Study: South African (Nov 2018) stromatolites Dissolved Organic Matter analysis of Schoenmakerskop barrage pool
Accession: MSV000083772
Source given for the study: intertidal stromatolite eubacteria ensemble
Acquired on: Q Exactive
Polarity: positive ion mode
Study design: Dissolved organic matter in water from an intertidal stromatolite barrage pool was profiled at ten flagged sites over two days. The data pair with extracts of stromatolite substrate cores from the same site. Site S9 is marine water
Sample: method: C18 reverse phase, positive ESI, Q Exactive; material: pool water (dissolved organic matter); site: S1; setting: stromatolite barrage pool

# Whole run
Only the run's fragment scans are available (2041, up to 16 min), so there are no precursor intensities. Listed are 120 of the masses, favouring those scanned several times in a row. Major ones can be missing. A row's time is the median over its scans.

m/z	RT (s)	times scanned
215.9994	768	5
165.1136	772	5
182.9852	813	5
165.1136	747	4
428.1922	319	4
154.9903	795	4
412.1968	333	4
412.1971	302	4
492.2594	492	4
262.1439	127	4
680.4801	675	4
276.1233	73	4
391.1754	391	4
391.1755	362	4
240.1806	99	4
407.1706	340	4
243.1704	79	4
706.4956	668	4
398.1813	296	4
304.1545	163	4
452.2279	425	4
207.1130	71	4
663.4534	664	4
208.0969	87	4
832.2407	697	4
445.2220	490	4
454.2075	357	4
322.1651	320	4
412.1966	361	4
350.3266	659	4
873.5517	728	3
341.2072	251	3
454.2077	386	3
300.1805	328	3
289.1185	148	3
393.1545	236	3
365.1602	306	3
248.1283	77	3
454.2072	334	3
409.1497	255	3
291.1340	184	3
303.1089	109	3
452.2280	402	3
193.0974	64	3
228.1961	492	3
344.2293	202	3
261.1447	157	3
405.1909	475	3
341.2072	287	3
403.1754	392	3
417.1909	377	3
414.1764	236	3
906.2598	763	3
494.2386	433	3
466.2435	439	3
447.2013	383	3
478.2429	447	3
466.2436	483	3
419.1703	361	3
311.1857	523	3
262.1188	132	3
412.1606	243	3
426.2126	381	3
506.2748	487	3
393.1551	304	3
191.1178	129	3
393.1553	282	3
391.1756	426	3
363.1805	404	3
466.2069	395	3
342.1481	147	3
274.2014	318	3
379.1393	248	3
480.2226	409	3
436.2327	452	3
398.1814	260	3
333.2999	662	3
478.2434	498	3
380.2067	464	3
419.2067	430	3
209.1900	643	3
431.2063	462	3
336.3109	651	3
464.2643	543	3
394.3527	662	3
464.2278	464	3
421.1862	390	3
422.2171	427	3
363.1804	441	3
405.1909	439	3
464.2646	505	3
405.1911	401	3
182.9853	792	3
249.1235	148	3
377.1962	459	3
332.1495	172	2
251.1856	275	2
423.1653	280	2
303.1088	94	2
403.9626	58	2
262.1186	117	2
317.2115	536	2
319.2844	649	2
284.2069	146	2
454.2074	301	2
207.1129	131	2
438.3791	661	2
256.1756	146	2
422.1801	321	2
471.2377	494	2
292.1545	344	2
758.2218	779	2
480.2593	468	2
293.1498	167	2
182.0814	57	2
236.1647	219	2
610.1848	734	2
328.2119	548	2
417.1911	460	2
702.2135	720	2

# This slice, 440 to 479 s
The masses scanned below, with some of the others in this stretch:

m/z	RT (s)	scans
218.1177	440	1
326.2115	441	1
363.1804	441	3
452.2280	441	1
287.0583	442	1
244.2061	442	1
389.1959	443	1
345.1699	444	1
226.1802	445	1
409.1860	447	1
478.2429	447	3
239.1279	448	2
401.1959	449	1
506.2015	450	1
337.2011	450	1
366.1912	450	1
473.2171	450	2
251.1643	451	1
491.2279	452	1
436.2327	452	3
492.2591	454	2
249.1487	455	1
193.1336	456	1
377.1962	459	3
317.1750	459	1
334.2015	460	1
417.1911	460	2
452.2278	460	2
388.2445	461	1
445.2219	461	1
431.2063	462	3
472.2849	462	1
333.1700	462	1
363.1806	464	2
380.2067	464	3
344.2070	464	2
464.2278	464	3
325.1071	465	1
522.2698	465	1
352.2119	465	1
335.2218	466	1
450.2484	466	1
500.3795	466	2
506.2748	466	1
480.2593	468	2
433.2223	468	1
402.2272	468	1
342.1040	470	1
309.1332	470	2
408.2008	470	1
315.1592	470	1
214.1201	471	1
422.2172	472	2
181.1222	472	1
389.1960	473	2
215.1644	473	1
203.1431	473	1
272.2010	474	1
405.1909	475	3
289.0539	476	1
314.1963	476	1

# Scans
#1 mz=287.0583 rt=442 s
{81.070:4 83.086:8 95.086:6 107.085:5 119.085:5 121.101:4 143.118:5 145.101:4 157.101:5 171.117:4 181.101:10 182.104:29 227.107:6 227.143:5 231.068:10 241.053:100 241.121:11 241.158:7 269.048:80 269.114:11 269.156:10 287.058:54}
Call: Best ion formula, uncertain: C15H12ClN2O2+. The call may need more than this one scan. Confidence 0.76.
Peak assignments:
- 287.058 = C15H12ClN2O2+ precursor
- 269.048 = C15H10ClN2O+ loss of H2O
- 241.053 = C14H10ClN2+ loss of CH2O2
- 231.068 = C13H12ClN2+ loss of C2O2

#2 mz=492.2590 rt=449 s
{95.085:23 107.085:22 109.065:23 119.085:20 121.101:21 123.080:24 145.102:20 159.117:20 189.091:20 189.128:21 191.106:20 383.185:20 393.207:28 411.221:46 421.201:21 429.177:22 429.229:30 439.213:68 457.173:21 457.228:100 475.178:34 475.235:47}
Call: C26H38NO8+; most likely C26H34O8 as [M+NH4]+. No structure assigned. Confidence 0.91.
Peak assignments:
- 439.213 = C26H31O6+ loss of 2 H2O + NH3
- 421.201 = C26H29O5+
- 393.207 = C25H29O4+
- 383.185 = C23H27O5+
- 191.106 = C12H15O2+
- 189.128 = C13H17O+
- 189.091 = C12H13O2+
- 159.117 = C12H15+
- 145.102 = C11H13+
- 123.080 = C8H11O+
- 121.101 = C9H13+
- 119.085 = C9H11+
- 109.065 = C7H9O+
- 107.085 = C8H11+
- 95.085 = C7H11+

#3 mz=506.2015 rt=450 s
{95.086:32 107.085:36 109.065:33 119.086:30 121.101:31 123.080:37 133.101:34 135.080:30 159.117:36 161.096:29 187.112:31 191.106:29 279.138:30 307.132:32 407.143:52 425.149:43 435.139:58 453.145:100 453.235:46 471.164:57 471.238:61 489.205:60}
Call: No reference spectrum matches. No formula scored well. Mass differences fit H2O + NH3 to 471.164. Low-mass fragments fit 159.117 C12H15+, 135.080 C9H11O+, 133.101 C10H13+, 123.080 C8H11O+, 121.101 C9H13+, 119.086 C9H11+, 109.065 C7H9O+, 107.085 C8H11+, 95.086 C7H11+.

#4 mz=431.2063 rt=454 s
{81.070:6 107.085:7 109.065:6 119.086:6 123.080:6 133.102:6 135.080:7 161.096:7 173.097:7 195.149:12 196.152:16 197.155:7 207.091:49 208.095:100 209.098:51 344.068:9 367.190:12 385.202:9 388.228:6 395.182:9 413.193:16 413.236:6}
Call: C24H31O7+; most likely C24H30O7 as [M+H]+. No structure assigned.

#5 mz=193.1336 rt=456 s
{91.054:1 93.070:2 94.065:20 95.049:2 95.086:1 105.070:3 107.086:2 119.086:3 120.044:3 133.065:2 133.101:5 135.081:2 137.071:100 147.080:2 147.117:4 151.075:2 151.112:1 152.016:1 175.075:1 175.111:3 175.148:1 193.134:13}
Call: C11H17N2O+; most likely C11H16N2O as [M+H]+. No structure assigned. Confidence 0.98. Likely class: Benzene and substituted derivatives.
Peak assignments:
- 193.134 = C11H17N2O+ precursor
- 137.071 = C7H9N2O+ loss of C4H8
- 133.101 = C10H13+ loss of CH4N2O
- 94.065 = C6H8N+ loss of C5H9NO

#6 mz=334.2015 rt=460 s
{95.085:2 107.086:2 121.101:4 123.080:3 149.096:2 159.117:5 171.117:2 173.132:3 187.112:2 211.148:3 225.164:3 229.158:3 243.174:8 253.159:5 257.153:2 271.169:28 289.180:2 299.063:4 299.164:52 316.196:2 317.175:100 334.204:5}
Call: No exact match. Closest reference: a known compound, CC1=CC(=O)CC2C1CCC(C)C21COC(c2ccoc2)C1=O ([M+NH4]+ 332.1856), shifted by +2.0157 (+H2). So [M+NH4]+ of C19H24O4. Likely change: two more hydrogens (a reduced form). The scaffold is a hypothesis.
Peak assignments:
- 334.204 = C19H28NO4+ precursor
- 317.175 = C19H25O4+ loss of NH3
- 299.164 = C19H23O3+ loss of H2O + NH3
- 289.180 = C18H25O3+ loss of CH3NO
- 271.169 = C18H23O2+ loss of CH5NO2
- 253.159 = C18H21O+
- 243.174 = C17H23O+ loss of C2H5NO3
- 229.158 = C16H21O+
- 187.112 = C13H15O+
- 123.080 = C8H11O+
- 107.086 = C8H11+

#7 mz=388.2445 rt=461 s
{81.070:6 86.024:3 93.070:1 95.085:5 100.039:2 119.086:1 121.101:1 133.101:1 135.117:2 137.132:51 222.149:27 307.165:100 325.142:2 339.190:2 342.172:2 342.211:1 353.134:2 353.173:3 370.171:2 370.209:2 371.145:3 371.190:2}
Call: Best ion formula, uncertain: C18H34N3O6+. Confidence 0.58. Likely class: Carboxylic acids and derivatives.
Peak assignments:
- 307.165 = C16H23N2O4+
- 222.149 = C13H20NO2+
- 137.132 = C10H17+
- 95.085 = C7H11+
- 81.070 = C6H9+

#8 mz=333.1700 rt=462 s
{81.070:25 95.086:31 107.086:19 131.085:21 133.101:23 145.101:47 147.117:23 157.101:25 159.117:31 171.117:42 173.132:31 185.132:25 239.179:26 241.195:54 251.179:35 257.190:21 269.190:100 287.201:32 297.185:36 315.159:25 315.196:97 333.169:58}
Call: The ion is C19H25O5+. A better scan would help confirm this. Confidence 0.97.
Peak assignments:
- 333.169 = C19H25O5+ precursor
- 315.159 = C19H23O4+ loss of H2O
- 185.132 = C14H17+
- 173.132 = C13H17+
- 171.117 = C13H15+
- 159.117 = C12H15+
- 157.101 = C12H13+
- 147.117 = C11H15+
- 145.101 = C11H13+
- 133.101 = C10H13+
- 131.085 = C10H11+
- 107.086 = C8H11+
- 95.086 = C7H11+
- 81.070 = C6H9+

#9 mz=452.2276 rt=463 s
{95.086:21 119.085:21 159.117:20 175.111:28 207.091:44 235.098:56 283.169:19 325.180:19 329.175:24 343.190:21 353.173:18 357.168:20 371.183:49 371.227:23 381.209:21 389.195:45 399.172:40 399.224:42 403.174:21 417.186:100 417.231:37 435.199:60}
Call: C23H34NO8+; most likely C23H30O8 as [M+NH4]+. No structure assigned.

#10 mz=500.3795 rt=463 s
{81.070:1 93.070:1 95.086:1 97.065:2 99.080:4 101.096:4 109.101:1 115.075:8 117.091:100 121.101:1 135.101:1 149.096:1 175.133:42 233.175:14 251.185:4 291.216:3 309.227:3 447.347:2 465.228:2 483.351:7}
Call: [M+NH4]+ of C24H50O9, probably PPG (8), CC(O)COC(C)COC(C)COC(C)COC(C)COC(C)COC(C)COC(C)CO. Confidence 0.77.
Candidates for C24H50O9 [M+NH4]+, with the chance of each:
- PPG (8), CC(O)COC(C)COC(C)COC(C)COC(C)COC(C)COC(C)COC(C)CO 0.77
- OCCCOCCCOCCCOCCCOCCCOCCCOCCCOCCCO 0.05
- CC(O)COC(C)COC(C)COC(C)COCC(C)OCC(C)OCC(C)OCC(C)O 0.04
- something else 0.14
Peak assignments:
- 233.175 = C12H25O4+
- 175.133 = C9H19O3+
- 117.091 = C6H13O2+
- 115.075 = C6H11O2+
- 101.096 = C6H13O+

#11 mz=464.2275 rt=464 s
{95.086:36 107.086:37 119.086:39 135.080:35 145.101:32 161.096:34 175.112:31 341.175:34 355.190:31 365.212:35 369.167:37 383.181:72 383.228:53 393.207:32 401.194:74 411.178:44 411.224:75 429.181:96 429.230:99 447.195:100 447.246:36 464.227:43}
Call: Best ion formula, uncertain: C24H34NO8+. Another ion of the same compound would help confirm this. Confidence 0.61.
Peak assignments:
- 464.227 = C24H34NO8+ precursor
- 411.224 = C21H33NO7+•
- 355.190 = C22H27O4+
- 341.175 = C21H25O4+
- 175.112 = C12H15O+
- 161.096 = C11H13O+
- 145.101 = C11H13+
- 135.080 = C9H11O+
- 119.086 = C9H11+
- 107.086 = C8H11+
- 95.086 = C7H11+

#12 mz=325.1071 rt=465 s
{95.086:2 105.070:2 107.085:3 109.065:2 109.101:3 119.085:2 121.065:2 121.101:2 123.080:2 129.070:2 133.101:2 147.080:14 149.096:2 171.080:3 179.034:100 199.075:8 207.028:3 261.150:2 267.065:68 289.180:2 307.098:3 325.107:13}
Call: The ion is C19H17O5+. Confidence 1.00.
Peak assignments:
- 325.107 = C19H17O5+ precursor
- 267.065 = C16H11O4+ loss of C3H6O
- 199.075 = C13H11O2+
- 179.034 = C9H7O4+
- 147.080 = C10H11O+

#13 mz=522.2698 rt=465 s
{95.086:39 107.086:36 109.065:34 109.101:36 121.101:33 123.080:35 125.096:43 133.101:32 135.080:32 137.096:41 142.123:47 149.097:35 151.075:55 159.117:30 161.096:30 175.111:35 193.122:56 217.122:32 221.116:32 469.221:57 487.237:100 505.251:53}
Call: The ion is C27H40NO9+. Confidence 0.98.
Peak assignments:
- 469.221 = C27H33O7+ loss of 2 H2O + NH3
- 217.122 = C14H17O2+
- 193.122 = C12H17O2+
- 175.111 = C12H15O+
- 161.096 = C11H13O+
- 159.117 = C12H15+
- 151.075 = C9H11O2+
- 149.097 = C10H13O+
- 137.096 = C9H13O+
- 135.080 = C9H11O+
- 133.101 = C10H13+
- 125.096 = C8H13O+
- 123.080 = C8H11O+
- 121.101 = C9H13+
- 109.101 = C8H13+
- 109.065 = C7H9O+
- 107.086 = C8H11+
- 95.086 = C7H11+

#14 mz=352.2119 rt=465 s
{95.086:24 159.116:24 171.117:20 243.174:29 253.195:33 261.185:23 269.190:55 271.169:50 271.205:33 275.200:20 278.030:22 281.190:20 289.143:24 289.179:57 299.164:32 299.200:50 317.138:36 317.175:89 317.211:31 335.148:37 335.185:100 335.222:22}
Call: C19H30NO5+; most likely C19H26O5 as [M+NH4]+. No structure assigned. Confidence 0.98.
Peak assignments:
- 335.185 = C19H27O5+ loss of NH3
- 317.175 = C19H25O4+ loss of H2O + NH3
- 299.164 = C19H23O3+ loss of 2 H2O + NH3
- 289.179 = C18H25O3+ loss of CH5NO2
- 289.143 = C17H21O4+
- 275.200 = C18H27O2+ loss of CH3NO3
- 271.169 = C18H23O2+
- 261.185 = C17H25O2+ loss of C2H5NO3
- 243.174 = C17H23O+
- 171.117 = C13H15+
- 159.116 = C12H15+
- 95.086 = C7H11+

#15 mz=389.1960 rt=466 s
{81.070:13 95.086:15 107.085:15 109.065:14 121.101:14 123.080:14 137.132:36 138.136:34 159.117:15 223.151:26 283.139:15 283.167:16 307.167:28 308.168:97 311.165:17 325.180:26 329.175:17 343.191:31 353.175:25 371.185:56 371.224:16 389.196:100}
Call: C22H29O6+; most likely C22H28O6 as [M+H]+. No structure assigned. Confidence 0.73.
Peak assignments:
- 389.196 = C22H29O6+ precursor
- 371.185 = C22H27O5+ loss of H2O
- 353.175 = C22H25O4+ loss of 2 H2O
- 343.191 = C21H27O4+ loss of CH2O2
- 329.175 = C20H25O4+ loss of C2H4O2
- 325.180 = C21H25O3+ loss of CH2O2 + H2O
- 311.165 = C20H23O3+ loss of C2H6O3
- 159.117 = C12H15+
- 137.132 = C10H17+
- 123.080 = C8H11O+
- 121.101 = C9H13+
- 109.065 = C7H9O+
- 107.085 = C8H11+
- 95.086 = C7H11+
- 81.070 = C6H9+

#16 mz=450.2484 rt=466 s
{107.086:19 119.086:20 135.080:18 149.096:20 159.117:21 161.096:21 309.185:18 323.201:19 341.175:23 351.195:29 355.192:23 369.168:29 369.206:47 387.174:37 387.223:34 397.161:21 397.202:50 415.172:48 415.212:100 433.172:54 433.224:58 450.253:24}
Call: Best ion formula, uncertain: C24H36NO7+. Another ion of the same compound would help confirm this. Confidence 0.88.
Peak assignments:
- 450.253 = C24H36NO7+ precursor
- 415.212 = C24H31O6+ loss of H2O + NH3
- 397.202 = C24H29O5+ loss of 2 H2O + NH3
- 369.206 = C23H29O4+
- 351.195 = C23H27O3+
- 341.175 = C21H25O4+
- 323.201 = C22H27O2+
- 309.185 = C21H25O2+
- 161.096 = C11H13O+
- 159.117 = C12H15+
- 149.096 = C10H13O+
- 135.080 = C9H11O+
- 119.086 = C9H11+
- 107.086 = C8H11+

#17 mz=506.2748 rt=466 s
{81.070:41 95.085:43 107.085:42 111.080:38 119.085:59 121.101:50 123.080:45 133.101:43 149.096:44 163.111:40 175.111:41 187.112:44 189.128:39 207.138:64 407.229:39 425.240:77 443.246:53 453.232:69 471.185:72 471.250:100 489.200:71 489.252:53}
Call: Best ion formula, uncertain: C27H40NO8+. Another ion of the same compound would help confirm this. Confidence 0.56.
Peak assignments:
- 425.240 = C22H35NO7+•
- 407.229 = C22H33NO6+•
- 207.138 = C13H19O2+
- 189.128 = C13H17O+
- 187.112 = C13H15O+
- 175.111 = C12H15O+
- 163.111 = C11H15O+
- 149.096 = C10H13O+
- 133.101 = C10H13+
- 123.080 = C8H11O+
- 121.101 = C9H13+
- 119.085 = C9H11+
- 111.080 = C7H11O+
- 107.085 = C8H11+
- 95.085 = C7H11+
- 81.070 = C6H9+

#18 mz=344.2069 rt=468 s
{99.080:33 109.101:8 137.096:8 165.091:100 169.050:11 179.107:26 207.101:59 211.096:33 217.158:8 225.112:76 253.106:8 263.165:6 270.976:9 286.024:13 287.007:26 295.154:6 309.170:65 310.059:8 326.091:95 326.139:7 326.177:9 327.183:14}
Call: C17H30NO6+; most likely C17H26O6 as [M+NH4]+. No structure assigned. Confidence 0.78.
Peak assignments:
- 309.170 = C17H25O5+ loss of H2O + NH3
- 295.154 = C16H23O5+
- 263.165 = C16H23O3+
- 225.112 = C12H17O4+
- 217.158 = C15H21O+
- 211.096 = C11H15O4+
- 179.107 = C11H15O2+
- 169.050 = C8H9O4+
- 165.091 = C10H13O2+
- 137.096 = C9H13O+
- 109.101 = C8H13+
- 99.080 = C6H11O+

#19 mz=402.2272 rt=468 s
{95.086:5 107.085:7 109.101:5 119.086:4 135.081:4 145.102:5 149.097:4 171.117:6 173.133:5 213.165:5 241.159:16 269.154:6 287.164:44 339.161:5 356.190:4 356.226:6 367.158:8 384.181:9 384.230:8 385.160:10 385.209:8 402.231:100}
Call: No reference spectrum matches. Candidate ion formulas, none certain: C23H32NO5+, score 0.43. Low-mass fragments fit 145.102 C11H13+, 135.081 C9H11O+, 119.086 C9H11+, 109.101 C8H13+, 107.085 C8H11+, 95.086 C7H11+.

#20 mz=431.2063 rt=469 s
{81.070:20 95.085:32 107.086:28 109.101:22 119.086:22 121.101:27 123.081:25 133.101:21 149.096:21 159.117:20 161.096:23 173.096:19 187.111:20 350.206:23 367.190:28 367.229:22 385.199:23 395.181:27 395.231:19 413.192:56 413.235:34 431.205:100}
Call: The ion is C24H31O7+. Confidence 0.95.
Peak assignments:
- 431.205 = C24H31O7+ precursor
- 367.190 = C23H27O4+ loss of CH2O2 + H2O
- 187.111 = C13H15O+
- 173.096 = C12H13O+
- 161.096 = C11H13O+
- 159.117 = C12H15+
- 149.096 = C10H13O+
- 133.101 = C10H13+
- 123.081 = C8H11O+
- 121.101 = C9H13+
- 119.086 = C9H11+
- 109.101 = C8H13+
- 107.086 = C8H11+
- 95.085 = C7H11+
- 81.070 = C6H9+

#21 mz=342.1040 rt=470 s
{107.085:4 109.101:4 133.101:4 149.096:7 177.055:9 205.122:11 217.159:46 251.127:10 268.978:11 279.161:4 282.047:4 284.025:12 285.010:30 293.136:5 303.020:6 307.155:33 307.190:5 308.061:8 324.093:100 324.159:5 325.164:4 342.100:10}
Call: Likely metal adduct ion. Confidence 0.51.

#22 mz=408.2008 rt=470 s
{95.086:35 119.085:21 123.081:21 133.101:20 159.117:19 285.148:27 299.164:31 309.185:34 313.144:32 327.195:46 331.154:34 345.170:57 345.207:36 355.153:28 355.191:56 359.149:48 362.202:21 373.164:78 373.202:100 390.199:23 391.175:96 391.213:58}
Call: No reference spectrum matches. No formula scored well. Mass differences fit NH3 to 391.175, H2O + NH3 to 373.164. Low-mass fragments fit 159.117 C12H15+, 133.101 C10H13+, 123.081 C8H11O+, 119.085 C9H11+, 95.086 C7H11+.

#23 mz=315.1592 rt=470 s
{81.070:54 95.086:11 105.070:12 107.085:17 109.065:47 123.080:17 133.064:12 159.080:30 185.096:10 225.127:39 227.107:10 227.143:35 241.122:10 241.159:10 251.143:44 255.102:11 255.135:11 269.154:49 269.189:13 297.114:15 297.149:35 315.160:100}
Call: The ion is C19H23O4+. Confidence 1.00.
Peak assignments:
- 315.160 = C19H23O4+ precursor
- 297.149 = C19H21O3+ loss of H2O
- 269.154 = C18H21O2+ loss of CH2O2
- 255.102 = C16H15O3+ loss of C3H8O
- 251.143 = C18H19O+ loss of CH2O2 + H2O
- 241.159 = C17H21O+ loss of C2H2O3
- 241.122 = C16H17O2+ loss of C3H6O2
- 227.143 = C16H19O+ loss of C3H4O3
- 227.107 = C15H15O2+ loss of C4H8O2
- 225.127 = C16H17O+ loss of C3H6O3
- 185.096 = C13H13O+
- 159.080 = C11H11O+
- 133.064 = C9H9O+
- 123.080 = C8H11O+
- 109.065 = C7H9O+
- 107.085 = C8H11+
- 105.070 = C8H9+
- 95.086 = C7H11+
- 81.070 = C6H9+

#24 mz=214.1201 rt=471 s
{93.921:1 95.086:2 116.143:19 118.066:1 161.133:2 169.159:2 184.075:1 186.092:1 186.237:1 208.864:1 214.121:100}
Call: The ion is C12H17NNaO+. Another ion of the same compound would help confirm this.

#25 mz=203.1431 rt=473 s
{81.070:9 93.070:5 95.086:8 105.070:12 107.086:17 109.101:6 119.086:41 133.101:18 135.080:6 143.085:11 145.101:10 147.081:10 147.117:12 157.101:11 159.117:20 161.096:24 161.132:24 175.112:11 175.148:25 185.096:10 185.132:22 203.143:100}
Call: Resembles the [M+H-2H2O]+ spectrum of Dihydrojasmonic Acid (CCCCCC1C(=O)CCC1CC(=O)O, m/z 177.1274); the precursor differs by +C2H2. That gives C14H19O+. Suggests C2H2 more (two carbons and a double bond).
Peak assignments:
- 203.143 = C14H19O+ precursor
- 185.132 = C14H17+ loss of H2O
- 175.148 = C13H19+ loss of CO
- 175.112 = C12H15O+ loss of C2H4
- 161.132 = C12H17+ loss of C2H2O
- 161.096 = C11H13O+ loss of C3H6
- 159.117 = C12H15+ loss of C2H4O
- 157.101 = C12H13+ loss of C2H6O
- 147.117 = C11H15+ loss of C3H4O
- 147.081 = C10H11O+ loss of C4H8
- 145.101 = C11H13+ loss of C3H6O
- 143.085 = C11H11+ loss of C3H8O
- 135.080 = C9H11O+ loss of C5H8
- 133.101 = C10H13+ loss of C4H6O
- 119.086 = C9H11+ loss of C5H8O
- 109.101 = C8H13+ loss of C6H6O
- 107.086 = C8H11+ loss of C6H8O
- 105.070 = C8H9+ loss of C6H10O
- 95.086 = C7H11+
- 93.070 = C7H9+
- 81.070 = C6H9+

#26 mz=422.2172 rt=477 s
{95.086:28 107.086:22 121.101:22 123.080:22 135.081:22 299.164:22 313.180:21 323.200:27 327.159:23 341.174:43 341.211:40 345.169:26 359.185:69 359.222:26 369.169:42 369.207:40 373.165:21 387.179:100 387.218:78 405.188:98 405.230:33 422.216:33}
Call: C22H32NO7+; most likely C22H28O7 as [M+NH4]+. No structure assigned. Confidence 0.91.
Peak assignments:
- 422.216 = C22H32NO7+ precursor
- 373.165 = C21H25O6+
- 369.169 = C22H25O5+ loss of 2 H2O + NH3
- 359.185 = C21H27O5+ loss of CH5NO2
- 345.169 = C20H25O5+ loss of C2H7NO2
- 341.174 = C21H25O4+
- 327.159 = C20H23O4+
- 313.180 = C20H25O3+
- 299.164 = C19H23O3+
- 135.081 = C9H11O+
- 123.080 = C8H11O+
- 121.101 = C9H13+
- 107.086 = C8H11+
- 95.086 = C7H11+

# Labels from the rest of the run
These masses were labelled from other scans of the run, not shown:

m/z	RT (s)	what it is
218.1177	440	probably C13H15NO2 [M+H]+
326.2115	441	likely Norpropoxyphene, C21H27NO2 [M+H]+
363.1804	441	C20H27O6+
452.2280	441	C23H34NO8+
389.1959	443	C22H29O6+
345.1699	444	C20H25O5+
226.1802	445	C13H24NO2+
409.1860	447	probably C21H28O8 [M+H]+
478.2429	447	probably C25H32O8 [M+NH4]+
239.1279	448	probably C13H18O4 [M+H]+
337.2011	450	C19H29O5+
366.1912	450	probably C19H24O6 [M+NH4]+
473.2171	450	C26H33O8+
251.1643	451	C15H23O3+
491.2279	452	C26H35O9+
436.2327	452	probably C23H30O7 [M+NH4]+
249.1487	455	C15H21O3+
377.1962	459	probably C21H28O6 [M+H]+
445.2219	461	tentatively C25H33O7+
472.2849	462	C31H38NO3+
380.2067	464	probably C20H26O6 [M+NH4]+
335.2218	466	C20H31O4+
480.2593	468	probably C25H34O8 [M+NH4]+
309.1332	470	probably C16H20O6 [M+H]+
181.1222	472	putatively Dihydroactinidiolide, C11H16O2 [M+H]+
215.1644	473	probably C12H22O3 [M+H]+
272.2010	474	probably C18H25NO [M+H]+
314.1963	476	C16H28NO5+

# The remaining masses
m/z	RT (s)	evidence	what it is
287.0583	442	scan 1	tentatively C15H12ClN2O2+
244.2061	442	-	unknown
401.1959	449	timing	probably [M+H-H2O]+ of the molecule that gives 436.2327 (C23H30O7)
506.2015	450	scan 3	unknown
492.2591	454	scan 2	probably C26H34O8 [M+NH4]+
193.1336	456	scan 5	probably C11H16N2O [M+H]+
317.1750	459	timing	probably [M+H]+ of the molecule that gives 334.2015 (C19H24O4)
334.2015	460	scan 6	probably C19H24O4 [M+NH4]+
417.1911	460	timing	probably [M+H-H2O]+ of the molecule that gives 452.2278 (C23H30O8)
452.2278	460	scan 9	probably C23H30O8 [M+NH4]+
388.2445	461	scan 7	tentatively C18H34N3O6+
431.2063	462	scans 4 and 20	probably C24H30O7 [M+H]+
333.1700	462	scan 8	probably C19H25O5+
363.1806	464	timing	probably [M+H]+ of the molecule that gives 380.2067 (C20H26O6)
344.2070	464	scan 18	probably C17H26O6 [M+NH4]+
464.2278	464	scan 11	tentatively C24H34NO8+
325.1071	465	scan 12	C19H17O5+
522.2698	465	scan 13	C27H40NO9+
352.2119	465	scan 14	probably C19H26O5 [M+NH4]+
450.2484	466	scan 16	tentatively C24H36NO7+
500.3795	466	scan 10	likely PPG (8), C24H50O9 [M+NH4]+, usually a lab contaminant
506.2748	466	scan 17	tentatively C27H40NO8+
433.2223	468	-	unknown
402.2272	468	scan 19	unknown
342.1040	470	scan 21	probably a metal adduct ion
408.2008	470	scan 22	unknown
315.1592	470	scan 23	C19H23O4+
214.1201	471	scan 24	probably C12H17NNaO+
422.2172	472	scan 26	probably C22H28O7 [M+NH4]+
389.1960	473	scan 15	probably C22H28O6 [M+H]+
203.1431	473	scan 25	C14H19O+
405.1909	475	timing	probably [M+H]+ of the molecule that gives 422.2172 (C22H28O7)
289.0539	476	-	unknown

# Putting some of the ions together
- At 452 s, 2 masses probably come from one molecule, C23H30O7: 436.2327 [M+NH4]+ and 401.1959 [M+H-H2O]+.
- At 460 s, 2 masses probably come from one molecule, C19H24O4: 334.2015 [M+NH4]+ and 317.1750 [M+H]+.
- At 460 s, 2 masses probably come from one molecule, C23H30O8: 452.2278 [M+NH4]+ and 417.1911 [M+H-H2O]+.
- At 464 s, 2 masses probably come from one molecule, C20H26O6: 380.2067 [M+NH4]+ and 363.1806 [M+H]+.
- At 472 s, 2 masses probably come from one molecule, C22H28O7: 422.2172 [M+NH4]+ and 405.1909 [M+H]+.